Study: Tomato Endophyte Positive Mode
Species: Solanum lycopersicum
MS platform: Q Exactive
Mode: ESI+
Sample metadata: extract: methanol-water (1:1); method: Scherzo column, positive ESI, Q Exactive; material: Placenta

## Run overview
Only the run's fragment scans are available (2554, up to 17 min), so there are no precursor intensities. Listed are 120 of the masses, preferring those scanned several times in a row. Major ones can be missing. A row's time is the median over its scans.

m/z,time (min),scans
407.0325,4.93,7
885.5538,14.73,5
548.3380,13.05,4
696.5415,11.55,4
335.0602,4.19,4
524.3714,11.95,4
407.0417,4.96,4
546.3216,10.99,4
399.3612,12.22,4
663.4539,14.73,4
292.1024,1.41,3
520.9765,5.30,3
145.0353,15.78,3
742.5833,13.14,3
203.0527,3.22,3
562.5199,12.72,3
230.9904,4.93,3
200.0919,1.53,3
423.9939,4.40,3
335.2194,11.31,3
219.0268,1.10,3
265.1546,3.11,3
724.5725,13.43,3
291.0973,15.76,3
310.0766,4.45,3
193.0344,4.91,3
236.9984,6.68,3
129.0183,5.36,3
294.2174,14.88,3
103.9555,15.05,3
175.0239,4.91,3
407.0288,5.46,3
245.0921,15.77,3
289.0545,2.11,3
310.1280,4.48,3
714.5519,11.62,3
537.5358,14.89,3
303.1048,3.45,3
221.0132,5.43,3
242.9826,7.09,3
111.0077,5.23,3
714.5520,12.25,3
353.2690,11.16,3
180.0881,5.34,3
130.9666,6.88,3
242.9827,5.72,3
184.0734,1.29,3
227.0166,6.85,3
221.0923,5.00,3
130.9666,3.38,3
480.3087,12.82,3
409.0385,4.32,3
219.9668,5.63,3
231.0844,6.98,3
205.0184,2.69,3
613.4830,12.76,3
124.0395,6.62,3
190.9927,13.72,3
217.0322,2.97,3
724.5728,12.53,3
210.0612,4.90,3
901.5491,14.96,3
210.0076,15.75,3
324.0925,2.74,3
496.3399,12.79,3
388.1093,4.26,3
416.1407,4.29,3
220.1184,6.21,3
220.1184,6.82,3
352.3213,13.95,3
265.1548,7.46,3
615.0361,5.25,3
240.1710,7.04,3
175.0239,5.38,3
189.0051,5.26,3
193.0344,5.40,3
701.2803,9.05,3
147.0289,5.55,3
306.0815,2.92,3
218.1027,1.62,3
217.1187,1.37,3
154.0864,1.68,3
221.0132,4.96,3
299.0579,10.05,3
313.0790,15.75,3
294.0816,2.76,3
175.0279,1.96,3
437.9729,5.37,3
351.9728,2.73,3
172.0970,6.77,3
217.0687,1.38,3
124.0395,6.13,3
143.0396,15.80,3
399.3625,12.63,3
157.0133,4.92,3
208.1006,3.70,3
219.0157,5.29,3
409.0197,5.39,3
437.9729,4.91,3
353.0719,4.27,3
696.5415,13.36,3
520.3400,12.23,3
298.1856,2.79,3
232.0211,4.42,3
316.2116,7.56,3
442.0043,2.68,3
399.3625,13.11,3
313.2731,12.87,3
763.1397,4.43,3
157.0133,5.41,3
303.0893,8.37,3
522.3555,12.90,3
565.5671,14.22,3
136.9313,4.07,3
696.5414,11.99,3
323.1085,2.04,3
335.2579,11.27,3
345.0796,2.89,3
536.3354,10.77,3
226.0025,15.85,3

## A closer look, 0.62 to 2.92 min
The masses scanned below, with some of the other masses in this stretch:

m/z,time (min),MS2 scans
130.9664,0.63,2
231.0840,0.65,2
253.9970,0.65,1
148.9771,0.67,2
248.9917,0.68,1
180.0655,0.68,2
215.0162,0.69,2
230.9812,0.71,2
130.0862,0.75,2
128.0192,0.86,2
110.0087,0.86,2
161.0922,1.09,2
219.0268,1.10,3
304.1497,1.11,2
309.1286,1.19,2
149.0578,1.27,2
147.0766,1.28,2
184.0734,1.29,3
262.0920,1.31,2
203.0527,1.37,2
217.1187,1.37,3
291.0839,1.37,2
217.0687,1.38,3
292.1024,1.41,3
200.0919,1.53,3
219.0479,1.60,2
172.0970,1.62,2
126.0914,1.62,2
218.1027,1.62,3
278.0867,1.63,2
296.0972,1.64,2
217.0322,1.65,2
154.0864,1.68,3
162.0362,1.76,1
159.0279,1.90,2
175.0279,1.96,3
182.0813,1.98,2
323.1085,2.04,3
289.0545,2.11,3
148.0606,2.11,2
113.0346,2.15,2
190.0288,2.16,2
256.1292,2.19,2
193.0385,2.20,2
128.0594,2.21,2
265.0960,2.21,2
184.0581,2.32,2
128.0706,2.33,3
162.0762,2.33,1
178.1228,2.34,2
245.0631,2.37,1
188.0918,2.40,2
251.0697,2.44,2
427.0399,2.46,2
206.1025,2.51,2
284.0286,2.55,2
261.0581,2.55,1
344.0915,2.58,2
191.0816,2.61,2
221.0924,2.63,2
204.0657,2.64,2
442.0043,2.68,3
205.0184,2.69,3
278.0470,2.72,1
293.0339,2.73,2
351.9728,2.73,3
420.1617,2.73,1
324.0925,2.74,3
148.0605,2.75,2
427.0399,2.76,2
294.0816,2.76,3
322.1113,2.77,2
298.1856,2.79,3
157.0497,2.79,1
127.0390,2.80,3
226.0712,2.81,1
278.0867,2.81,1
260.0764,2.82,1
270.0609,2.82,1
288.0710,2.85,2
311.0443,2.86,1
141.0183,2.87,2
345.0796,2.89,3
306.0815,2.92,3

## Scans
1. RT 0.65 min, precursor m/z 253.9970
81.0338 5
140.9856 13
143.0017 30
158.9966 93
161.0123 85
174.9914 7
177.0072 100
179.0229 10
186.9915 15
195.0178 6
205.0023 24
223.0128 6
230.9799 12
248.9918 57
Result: Likely metal adduct ion.

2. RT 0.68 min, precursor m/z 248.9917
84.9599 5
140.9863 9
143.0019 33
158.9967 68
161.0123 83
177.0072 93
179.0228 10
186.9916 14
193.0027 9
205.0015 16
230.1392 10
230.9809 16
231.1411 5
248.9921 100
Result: Likely metal adduct ion.

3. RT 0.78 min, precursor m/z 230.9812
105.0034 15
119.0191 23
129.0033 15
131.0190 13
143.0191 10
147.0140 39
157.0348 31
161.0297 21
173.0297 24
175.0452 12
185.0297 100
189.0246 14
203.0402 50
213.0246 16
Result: Likely metal adduct ion. A better scan would help confirm this.

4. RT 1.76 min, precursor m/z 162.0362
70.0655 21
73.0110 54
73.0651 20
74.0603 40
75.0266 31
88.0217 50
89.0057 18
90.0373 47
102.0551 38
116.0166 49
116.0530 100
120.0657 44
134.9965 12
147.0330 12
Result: No confident match or formula.

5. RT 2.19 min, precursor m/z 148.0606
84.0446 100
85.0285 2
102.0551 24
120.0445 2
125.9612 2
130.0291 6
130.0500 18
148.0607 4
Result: C5H9NO4, seen as [M+H]+; assigned to glutamic acid, NC(CCC(=O)O)C(=O)O.
Assigned peaks:
- 84.0446: C4H6NO+
- 102.0551: C4H8NO2+
- 130.0500: C5H8NO3+
- 148.0607: precursor
Candidates for C5H9NO4 [M+H]+, with the chance of each:
- 0.93 glutamic acid, NC(CCC(=O)O)C(=O)O
- 0.07 not listed

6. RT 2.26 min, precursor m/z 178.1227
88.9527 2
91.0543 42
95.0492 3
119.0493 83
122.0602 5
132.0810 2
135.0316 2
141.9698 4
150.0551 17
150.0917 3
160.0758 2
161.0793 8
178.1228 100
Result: The ion is C11H16NO+.
Assigned peaks:
- 91.0543: C7H7+
- 119.0493: C8H7O+
- 122.0602: C7H8NO+
- 178.1228: precursor

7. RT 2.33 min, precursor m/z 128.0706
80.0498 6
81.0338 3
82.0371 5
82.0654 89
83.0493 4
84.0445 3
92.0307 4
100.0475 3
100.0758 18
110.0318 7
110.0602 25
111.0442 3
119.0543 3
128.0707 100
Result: The ion is C6H10NO2+.
Assigned peaks:
- 80.0498: C5H6N+
- 82.0654: C5H8N+
- 83.0493: C5H7O+
- 100.0758: C5H10NO+
- 110.0602: C6H8NO+
- 128.0707: precursor

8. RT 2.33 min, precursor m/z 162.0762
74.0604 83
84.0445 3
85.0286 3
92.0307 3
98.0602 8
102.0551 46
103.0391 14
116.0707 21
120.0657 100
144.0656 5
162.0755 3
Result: Likely formula C6H11NO4 ([M+H]+, ion C6H12NO4+).
Assigned peaks:
- 74.0604: C3H8NO+
- 98.0602: C5H8NO+
- 102.0551: C4H8NO2+
- 103.0391: C4H7O3+
- 116.0707: C5H10NO2+
- 120.0657: C4H10NO3+
- 144.0656: C6H10NO3+
- 162.0755: precursor

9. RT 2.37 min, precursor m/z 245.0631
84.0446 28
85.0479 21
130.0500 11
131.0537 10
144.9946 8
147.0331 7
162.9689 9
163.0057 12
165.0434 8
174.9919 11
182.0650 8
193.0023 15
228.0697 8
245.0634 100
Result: By mass alone: 84.0446 C4H6NO+.

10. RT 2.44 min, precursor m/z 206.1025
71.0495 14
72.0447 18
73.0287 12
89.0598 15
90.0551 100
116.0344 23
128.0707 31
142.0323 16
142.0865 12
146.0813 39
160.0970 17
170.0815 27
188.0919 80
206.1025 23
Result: Likely formula C8H15NO5 ([M+H]+, ion C8H16NO5+).
Assigned peaks:
- 71.0495: C4H7O+
- 72.0447: C3H6NO+
- 73.0287: C3H5O2+
- 89.0598: C4H9O2+
- 90.0551: C3H8NO2+
- 116.0344: C4H6NO3+
- 128.0707: C6H10NO2+
- 142.0865: C7H12NO2+
- 146.0813: C6H12NO3+
- 160.0970: C7H14NO3+
- 170.0815: C8H12NO3+
- 188.0919: C8H14NO4+
- 206.1025: precursor
Candidates for C8H15NO5 [M+H]+, with the chance of each:
- 0.36 3-[(2,3-dihydroxy-3-methylbutanoyl)amino]propanoic acid, CC(C)(O)C(O)C(=O)NCCC(=O)O
- 0.64 not listed

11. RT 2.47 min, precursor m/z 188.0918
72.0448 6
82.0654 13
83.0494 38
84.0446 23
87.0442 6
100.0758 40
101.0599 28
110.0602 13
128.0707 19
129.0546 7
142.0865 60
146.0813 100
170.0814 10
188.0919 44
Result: The ion is C8H14NO4+.
Assigned peaks:
- 72.0448: C3H6NO+
- 82.0654: C5H8N+
- 83.0494: C5H7O+
- 84.0446: C4H6NO+
- 87.0442: C4H7O2+
- 100.0758: C5H10NO+
- 101.0599: C5H9O2+
- 110.0602: C6H8NO+
- 128.0707: C6H10NO2+
- 129.0546: C6H9O3+
- 142.0865: C7H12NO2+
- 146.0813: C6H12NO3+
- 170.0814: C8H12NO3+
- 188.0919: precursor

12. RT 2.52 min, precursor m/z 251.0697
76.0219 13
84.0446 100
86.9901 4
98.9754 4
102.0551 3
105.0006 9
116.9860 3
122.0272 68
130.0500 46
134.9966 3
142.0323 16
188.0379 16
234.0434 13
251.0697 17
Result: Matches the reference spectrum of gamma-Glutamylcysteine. Formula C8H14N2O5S, ion [M+H]+, structure NC(CCC(=O)NC(CS)C(=O)O)C(=O)O.
Assigned peaks:
- 76.0219: C2H6NS+
- 84.0446: C4H6NO+
- 86.9901: C3H3OS+
- 102.0551: C4H8NO2+
- 105.0006: C3H5O2S+
- 122.0272: C3H8NO2S+
- 130.0500: C5H8NO3+
- 142.0323: C6H8NOS+
- 188.0379: C7H10NO3S+
- 234.0434: C8H12NO5S+
- 251.0697: precursor

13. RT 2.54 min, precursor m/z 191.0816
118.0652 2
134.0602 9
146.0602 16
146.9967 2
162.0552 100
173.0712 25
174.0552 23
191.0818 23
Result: The ion is C10H11N2O2+.
Assigned peaks:
- 134.0602: C8H8NO+
- 146.0602: C9H8NO+
- 162.0552: C9H8NO2+
- 173.0712: C10H9N2O+
- 174.0552: C10H8NO2+
- 191.0818: precursor

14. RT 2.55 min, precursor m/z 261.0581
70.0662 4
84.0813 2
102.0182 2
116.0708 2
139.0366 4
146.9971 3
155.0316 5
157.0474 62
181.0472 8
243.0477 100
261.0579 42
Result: Likely formula C8H14O8 ([M+Na]+, ion C8H14NaO8+).
Assigned peaks:
- 139.0366: C5H8NaO3+
- 155.0316: C5H8NaO4+
- 157.0474: C5H10NaO4+
- 181.0472: C7H10NaO4+
- 243.0477: C8H12NaO7+
- 261.0579: precursor
Candidates for C8H14O8 [M+Na]+, with the chance of each:
- 0.29 3-Deoxy-manno-oct-2-ulosonic acid, O=C(O)C1(O)CC(O)C(O)C(C(O)CO)O1
- 0.04 O=C(O)C1(O)CC(O)C(C(O)C(O)CO)O1
- 0.03 CC(O)C(O)C(O)C(O)C(O)C(=O)C(=O)O (in silico)
- 0.64 not listed

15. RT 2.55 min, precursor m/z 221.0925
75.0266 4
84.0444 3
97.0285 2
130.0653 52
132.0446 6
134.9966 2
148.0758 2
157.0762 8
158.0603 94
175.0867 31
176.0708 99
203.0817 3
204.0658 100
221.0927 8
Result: [M+H]+ of C11H12N2O3; best candidate, uncertain: Oxindolylalanine, NC(CC1C(=O)Nc2ccccc21)C(=O)O.
Assigned peaks:
- 130.0653: C9H8N+
- 132.0446: C8H6NO+
- 157.0762: C10H9N2+
- 158.0603: C10H8NO+
- 175.0867: C10H11N2O+
- 176.0708: C10H10NO2+
- 204.0658: C11H10NO3+
- 221.0927: precursor
Candidates for C11H12N2O3 [M+H]+, with the chance of each:
- 0.60 Oxindolylalanine, NC(CC1C(=O)Nc2ccccc21)C(=O)O
- 0.04 2-amino-3-(5-hydroxy-1H-indol-4-yl)propanoic acid, NC(Cc1c(O)ccc2[nH]ccc12)C(=O)O
- 0.03 3-(4-oxo-2,3-dihydro-1H-quinazolin-2-yl)propanoic acid, O=C(O)CCC1NC(=O)c2ccccc2N1
- 0.33 not listed

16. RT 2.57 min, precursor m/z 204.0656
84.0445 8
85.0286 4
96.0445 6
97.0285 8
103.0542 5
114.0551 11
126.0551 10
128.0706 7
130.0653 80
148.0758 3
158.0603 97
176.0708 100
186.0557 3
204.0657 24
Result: Comes out with scan 15, and together they fit one molecule, C11H12N2O3, as [M+H]+ there and [M+H-NH3]+ here. The ion is then C11H10NO3+.
Assigned peaks:
- 84.0445: C4H6NO+
- 96.0445: C5H6NO+
- 97.0285: C5H5O2+
- 103.0542: C8H7+
- 130.0653: C9H8N+
- 158.0603: C10H8NO+
- 176.0708: C10H10NO2+
- 204.0657: precursor

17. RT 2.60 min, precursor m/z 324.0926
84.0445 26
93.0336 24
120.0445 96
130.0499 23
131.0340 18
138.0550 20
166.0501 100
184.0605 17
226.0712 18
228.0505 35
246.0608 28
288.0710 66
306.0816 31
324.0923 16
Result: The ion is C11H18NO10+.
Assigned peaks:
- 84.0445: C4H6NO+
- 93.0336: C6H5O+
- 120.0445: C7H6NO+
- 130.0499: C5H8NO3+
- 131.0340: C5H7O4+
- 138.0550: C7H8NO2+
- 166.0501: C8H8NO3+
- 184.0605: C8H10NO4+
- 226.0712: C10H12NO5+
- 228.0505: C9H10NO6+
- 246.0608: C9H12NO7+
- 288.0710: C11H14NO8+
- 306.0816: C11H16NO9+
- 324.0923: precursor

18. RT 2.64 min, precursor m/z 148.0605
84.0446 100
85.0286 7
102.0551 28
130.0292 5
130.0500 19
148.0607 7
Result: The ion is C5H10NO4+.
Assigned peaks:
- 84.0446: C4H6NO+
- 85.0286: C4H5O2+
- 102.0551: C4H8NO2+
- 130.0500: C5H8NO3+
- 148.0607: precursor

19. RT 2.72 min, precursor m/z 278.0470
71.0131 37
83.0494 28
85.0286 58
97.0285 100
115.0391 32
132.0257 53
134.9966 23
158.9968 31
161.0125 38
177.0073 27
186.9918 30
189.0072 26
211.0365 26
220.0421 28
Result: By mass alone: 97.0285 C5H5O2+, 85.0286 C4H5O2+, 83.0494 C5H7O+, 71.0131 C3H3O2+.

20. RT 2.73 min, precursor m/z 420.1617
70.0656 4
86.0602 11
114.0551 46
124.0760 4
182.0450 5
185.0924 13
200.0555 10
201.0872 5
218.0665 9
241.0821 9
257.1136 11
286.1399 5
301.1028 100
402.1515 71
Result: Likely formula C16H25N3O10 ([M+H]+, ion C16H26N3O10+).
Assigned peaks:
- 70.0656: C4H8N+
- 86.0602: C4H8NO+
- 114.0551: C5H8NO2+
- 124.0760: C7H10NO+
- 182.0450: C8H8NO4+
- 185.0924: C8H13N2O3+
- 200.0555: C8H10NO5+
- 201.0872: C8H13N2O4+
- 218.0665: C8H12NO6+
- 241.0821: C10H13N2O5+
- 257.1136: C11H17N2O5+
- 286.1399: C12H20N3O5+
- 301.1028: C12H17N2O7+
- 402.1515: C16H24N3O9+

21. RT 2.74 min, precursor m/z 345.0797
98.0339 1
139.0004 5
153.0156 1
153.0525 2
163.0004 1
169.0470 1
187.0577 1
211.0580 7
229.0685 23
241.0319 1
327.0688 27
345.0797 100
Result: The ion is C12H18NaO10+.
Assigned peaks:
- 139.0004: C4H4NaO4+
- 153.0525: C6H10NaO3+
- 211.0580: C8H12NaO5+
- 229.0685: C8H14NaO6+
- 327.0688: C12H16NaO9+
- 345.0797: precursor

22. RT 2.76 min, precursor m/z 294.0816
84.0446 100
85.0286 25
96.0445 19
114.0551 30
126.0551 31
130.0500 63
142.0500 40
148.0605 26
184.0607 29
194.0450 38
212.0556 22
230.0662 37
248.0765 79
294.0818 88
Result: Best formula C10H15NO9 as [M+H]+; not identified further.
Assigned peaks:
- 84.0446: C4H6NO+
- 85.0286: C4H5O2+
- 96.0445: C5H6NO+
- 114.0551: C5H8NO2+
- 126.0551: C6H8NO2+
- 130.0500: C5H8NO3+
- 142.0500: C6H8NO3+
- 148.0605: C5H10NO4+
- 184.0607: C8H10NO4+
- 194.0450: C9H8NO4+
- 212.0556: C9H10NO5+
- 230.0662: C9H12NO6+
- 248.0765: C9H14NO7+
- 294.0818: precursor

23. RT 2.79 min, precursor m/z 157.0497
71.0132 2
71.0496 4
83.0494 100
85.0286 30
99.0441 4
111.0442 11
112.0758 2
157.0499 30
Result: The ion is C7H9O4+.
Assigned peaks:
- 83.0494: C5H7O+
- 85.0286: C4H5O2+
- 111.0442: C6H7O2+
- 157.0499: precursor

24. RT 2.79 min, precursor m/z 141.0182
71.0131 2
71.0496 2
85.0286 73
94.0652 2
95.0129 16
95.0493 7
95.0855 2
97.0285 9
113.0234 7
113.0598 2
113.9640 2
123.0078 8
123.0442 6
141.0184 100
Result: The ion is C6H5O4+.
Assigned peaks:
- 85.0286: C4H5O2+
- 95.0129: C5H3O2+
- 97.0285: C5H5O2+
- 113.0234: C5H5O3+
- 141.0184: precursor
Candidates for C6H4O4 [M+H]+, with the chance of each:
- 0.18 3,5-dihydroxycyclohexa-3,5-diene-1,2-dione, O=C1C=C(O)C=C(O)C1=O
- 0.04 Plantarone, O=c1cc2oc(c1)OOC2
- 0.78 not listed

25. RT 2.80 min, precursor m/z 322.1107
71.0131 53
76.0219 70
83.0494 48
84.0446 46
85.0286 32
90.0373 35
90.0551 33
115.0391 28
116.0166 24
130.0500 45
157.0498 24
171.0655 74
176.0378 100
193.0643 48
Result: Formula candidates: C16H20NO4S+, score 0.87. If right, neutral C16H19NO4S, [M+H]+. Assuming C16H20NO4S+: fragment formulas: 193.0643 C14H9O+, 176.0378 C6H10NO3S+, 171.0655 C8H11O4+, 157.0498 C7H9O4+, 130.0500 C5H8NO3+, 116.0166 C4H6NOS+, 115.0391 C5H7O3+, 90.0551 C3H8NO2+, 90.0373 C3H8NS+, 85.0286 C4H5O2+, 84.0446 C4H6NO+, 83.0494 C5H7O+, 76.0219 C2H6NS+, 71.0131 C3H3O2+.

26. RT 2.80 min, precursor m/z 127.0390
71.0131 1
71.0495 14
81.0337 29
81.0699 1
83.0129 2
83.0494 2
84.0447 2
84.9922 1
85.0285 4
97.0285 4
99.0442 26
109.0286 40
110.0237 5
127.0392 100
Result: The ion is C6H7O3+.
Assigned peaks:
- 71.0495: C4H7O+
- 81.0337: C5H5O+
- 83.0129: C4H3O2+
- 83.0494: C5H7O+
- 85.0285: C4H5O2+
- 97.0285: C5H5O2+
- 99.0442: C5H7O2+
- 109.0286: C6H5O2+
- 127.0392: precursor

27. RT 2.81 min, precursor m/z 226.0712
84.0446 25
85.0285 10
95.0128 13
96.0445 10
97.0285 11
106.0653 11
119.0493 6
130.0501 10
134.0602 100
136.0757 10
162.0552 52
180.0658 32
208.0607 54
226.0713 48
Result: The ion is C10H12NO5+.
Assigned peaks:
- 84.0446: C4H6NO+
- 85.0285: C4H5O2+
- 95.0128: C5H3O2+
- 96.0445: C5H6NO+
- 97.0285: C5H5O2+
- 106.0653: C7H8N+
- 119.0493: C8H7O+
- 130.0501: C5H8NO3+
- 134.0602: C8H8NO+
- 136.0757: C8H10NO+
- 162.0552: C9H8NO2+
- 180.0658: C9H10NO3+
- 208.0607: C10H10NO4+
- 226.0713: precursor

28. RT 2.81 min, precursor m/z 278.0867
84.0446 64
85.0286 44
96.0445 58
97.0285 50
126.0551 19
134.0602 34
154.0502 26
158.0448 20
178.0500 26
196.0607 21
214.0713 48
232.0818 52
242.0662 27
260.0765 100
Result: Tentative composition C10H16NO8+.
Assigned peaks:
- 84.0446: C4H6NO+
- 85.0286: C4H5O2+
- 96.0445: C5H6NO+
- 97.0285: C5H5O2+
- 126.0551: C6H8NO2+
- 134.0602: C8H8NO+
- 154.0502: C7H8NO3+
- 158.0448: C6H8NO4+
- 178.0500: C9H8NO3+
- 196.0607: C9H10NO4+
- 214.0713: C9H12NO5+
- 232.0818: C9H14NO6+
- 242.0662: C10H12NO6+
- 260.0765: C10H14NO7+

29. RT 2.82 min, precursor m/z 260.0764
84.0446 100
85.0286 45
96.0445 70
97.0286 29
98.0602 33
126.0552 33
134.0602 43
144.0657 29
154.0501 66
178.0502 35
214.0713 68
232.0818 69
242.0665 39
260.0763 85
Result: Tentative composition C10H14NO7+. Another ion of the same compound would help confirm this.
Assigned peaks:
- 84.0446: C4H6NO+
- 85.0286: C4H5O2+
- 96.0445: C5H6NO+
- 97.0286: C5H5O2+
- 98.0602: C5H8NO+
- 126.0552: C6H8NO2+
- 134.0602: C8H8NO+
- 144.0657: C6H10NO3+
- 154.0501: C7H8NO3+
- 178.0502: C9H8NO3+
- 214.0713: C9H12NO5+
- 232.0818: C9H14NO6+
- 242.0665: C10H12NO6+
- 260.0763: precursor

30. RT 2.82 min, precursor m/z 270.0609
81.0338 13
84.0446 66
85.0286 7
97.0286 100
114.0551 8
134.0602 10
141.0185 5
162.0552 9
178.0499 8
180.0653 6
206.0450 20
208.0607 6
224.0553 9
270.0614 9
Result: The ion is C11H12NO7+. Class: Carboxylic acids and derivatives.
Assigned peaks:
- 81.0338: C5H5O+
- 84.0446: C4H6NO+
- 85.0286: C4H5O2+
- 97.0286: C5H5O2+
- 114.0551: C5H8NO2+
- 134.0602: C8H8NO+
- 141.0185: C6H5O4+
- 162.0552: C9H8NO2+
- 178.0499: C9H8NO3+
- 180.0653: C9H10NO3+
- 206.0450: C10H8NO4+
- 208.0607: C10H10NO4+
- 224.0553: C10H10NO5+
- 270.0614: precursor

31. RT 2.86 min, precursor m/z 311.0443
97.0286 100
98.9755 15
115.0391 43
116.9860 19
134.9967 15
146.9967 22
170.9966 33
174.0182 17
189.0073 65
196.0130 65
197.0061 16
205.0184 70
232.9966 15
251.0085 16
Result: Losses from the precursor: C6H6 to 232.9966. By mass alone: 115.0391 C5H7O3+, 97.0286 C5H5O2+.

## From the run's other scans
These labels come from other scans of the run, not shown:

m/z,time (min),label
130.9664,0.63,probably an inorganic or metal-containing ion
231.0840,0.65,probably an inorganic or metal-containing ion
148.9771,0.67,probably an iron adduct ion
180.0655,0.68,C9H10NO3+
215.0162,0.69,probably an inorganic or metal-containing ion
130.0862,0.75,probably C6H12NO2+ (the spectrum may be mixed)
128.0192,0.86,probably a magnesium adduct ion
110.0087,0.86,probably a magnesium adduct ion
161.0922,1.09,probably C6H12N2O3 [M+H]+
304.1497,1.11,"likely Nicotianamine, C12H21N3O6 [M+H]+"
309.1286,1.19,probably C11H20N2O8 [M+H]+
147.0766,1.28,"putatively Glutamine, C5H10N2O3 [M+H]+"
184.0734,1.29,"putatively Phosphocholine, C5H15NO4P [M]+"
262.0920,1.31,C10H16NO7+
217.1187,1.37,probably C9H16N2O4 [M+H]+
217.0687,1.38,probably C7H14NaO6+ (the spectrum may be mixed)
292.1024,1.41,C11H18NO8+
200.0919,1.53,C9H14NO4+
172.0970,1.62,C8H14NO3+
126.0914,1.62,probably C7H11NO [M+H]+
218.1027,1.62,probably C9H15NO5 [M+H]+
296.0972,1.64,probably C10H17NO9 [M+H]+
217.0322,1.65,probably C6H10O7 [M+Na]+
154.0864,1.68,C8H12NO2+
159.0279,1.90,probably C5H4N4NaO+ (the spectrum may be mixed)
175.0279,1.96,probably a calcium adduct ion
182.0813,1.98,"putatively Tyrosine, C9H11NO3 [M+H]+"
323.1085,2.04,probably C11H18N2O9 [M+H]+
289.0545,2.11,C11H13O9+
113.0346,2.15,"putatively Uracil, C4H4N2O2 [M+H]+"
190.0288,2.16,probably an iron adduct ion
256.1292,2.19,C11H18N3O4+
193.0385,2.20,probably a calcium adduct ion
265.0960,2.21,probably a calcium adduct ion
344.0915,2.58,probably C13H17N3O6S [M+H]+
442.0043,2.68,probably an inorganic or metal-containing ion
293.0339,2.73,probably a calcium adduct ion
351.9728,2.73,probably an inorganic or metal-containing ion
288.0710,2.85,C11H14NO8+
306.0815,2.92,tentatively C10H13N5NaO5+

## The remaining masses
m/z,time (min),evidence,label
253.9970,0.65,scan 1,probably a metal adduct ion
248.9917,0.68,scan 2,probably a metal adduct ion
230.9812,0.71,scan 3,probably a metal adduct ion
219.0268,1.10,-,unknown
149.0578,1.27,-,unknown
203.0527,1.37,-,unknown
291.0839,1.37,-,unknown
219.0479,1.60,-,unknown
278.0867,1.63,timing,probably [M+H-H2O]+ of the molecule that gives 296.0972 (C10H17NO9)
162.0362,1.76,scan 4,unknown
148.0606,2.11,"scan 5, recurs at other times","glutamic acid, C5H9NO4 [M+H]+ (perhaps background, or a peak's tail)"
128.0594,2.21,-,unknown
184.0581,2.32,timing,probably [M+Na]+ of the molecule that gives 162.0762 (C6H11NO4)
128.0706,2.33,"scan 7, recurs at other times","C6H10NO2+ (perhaps background, or a peak's tail)"
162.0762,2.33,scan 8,probably C6H11NO4 [M+H]+
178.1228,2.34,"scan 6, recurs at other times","C11H16NO+ (perhaps background, or a peak's tail)"
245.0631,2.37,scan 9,unknown
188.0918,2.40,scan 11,C8H14NO4+
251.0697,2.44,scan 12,"putatively gamma-Glutamylcysteine, C8H14N2O5S [M+H]+"
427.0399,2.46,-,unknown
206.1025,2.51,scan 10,probably C8H15NO5 [M+H]+
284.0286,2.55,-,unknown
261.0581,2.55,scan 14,probably C8H14O8 [M+Na]+
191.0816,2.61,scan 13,C10H11N2O2+
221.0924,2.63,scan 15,"tentatively Oxindolylalanine, C11H12N2O3 [M+H]+"
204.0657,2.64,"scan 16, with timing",probably [M+H-NH3]+ of the molecule that gives 221.0924 (tentatively Oxindolylalanine)
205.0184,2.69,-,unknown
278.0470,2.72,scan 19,unknown
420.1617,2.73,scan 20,probably C16H25N3O10 [M+H]+
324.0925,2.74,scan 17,C11H18NO10+
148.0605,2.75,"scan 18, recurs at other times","C5H10NO4+ (perhaps background, or a peak's tail)"
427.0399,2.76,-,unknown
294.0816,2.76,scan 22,probably C10H15NO9 [M+H]+
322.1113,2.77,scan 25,unknown
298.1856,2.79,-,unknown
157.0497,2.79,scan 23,C7H9O4+
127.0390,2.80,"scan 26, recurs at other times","C6H7O3+ (perhaps background, or a peak's tail)"
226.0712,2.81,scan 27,C10H12NO5+
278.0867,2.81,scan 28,tentatively C10H16NO8+
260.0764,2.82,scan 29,tentatively C10H14NO7+
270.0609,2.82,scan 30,C11H12NO7+
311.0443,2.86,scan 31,unknown
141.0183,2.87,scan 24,C6H5O4+
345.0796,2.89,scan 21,C12H18NaO10+

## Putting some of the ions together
- At 1.64 min, 2 masses probably come from one molecule, C10H17NO9: 296.0972 [M+H]+ and 278.0867 [M+H-H2O]+.
- At 2.33 min, 2 masses probably come from one molecule, C6H11NO4: 162.0762 [M+H]+ and 184.0581 [M+Na]+.
- At 2.63 min, 2 masses probably come from one molecule, tentatively Oxindolylalanine (C11H12N2O3): 221.0924 [M+H]+ and 204.0657 [M+H-NH3]+.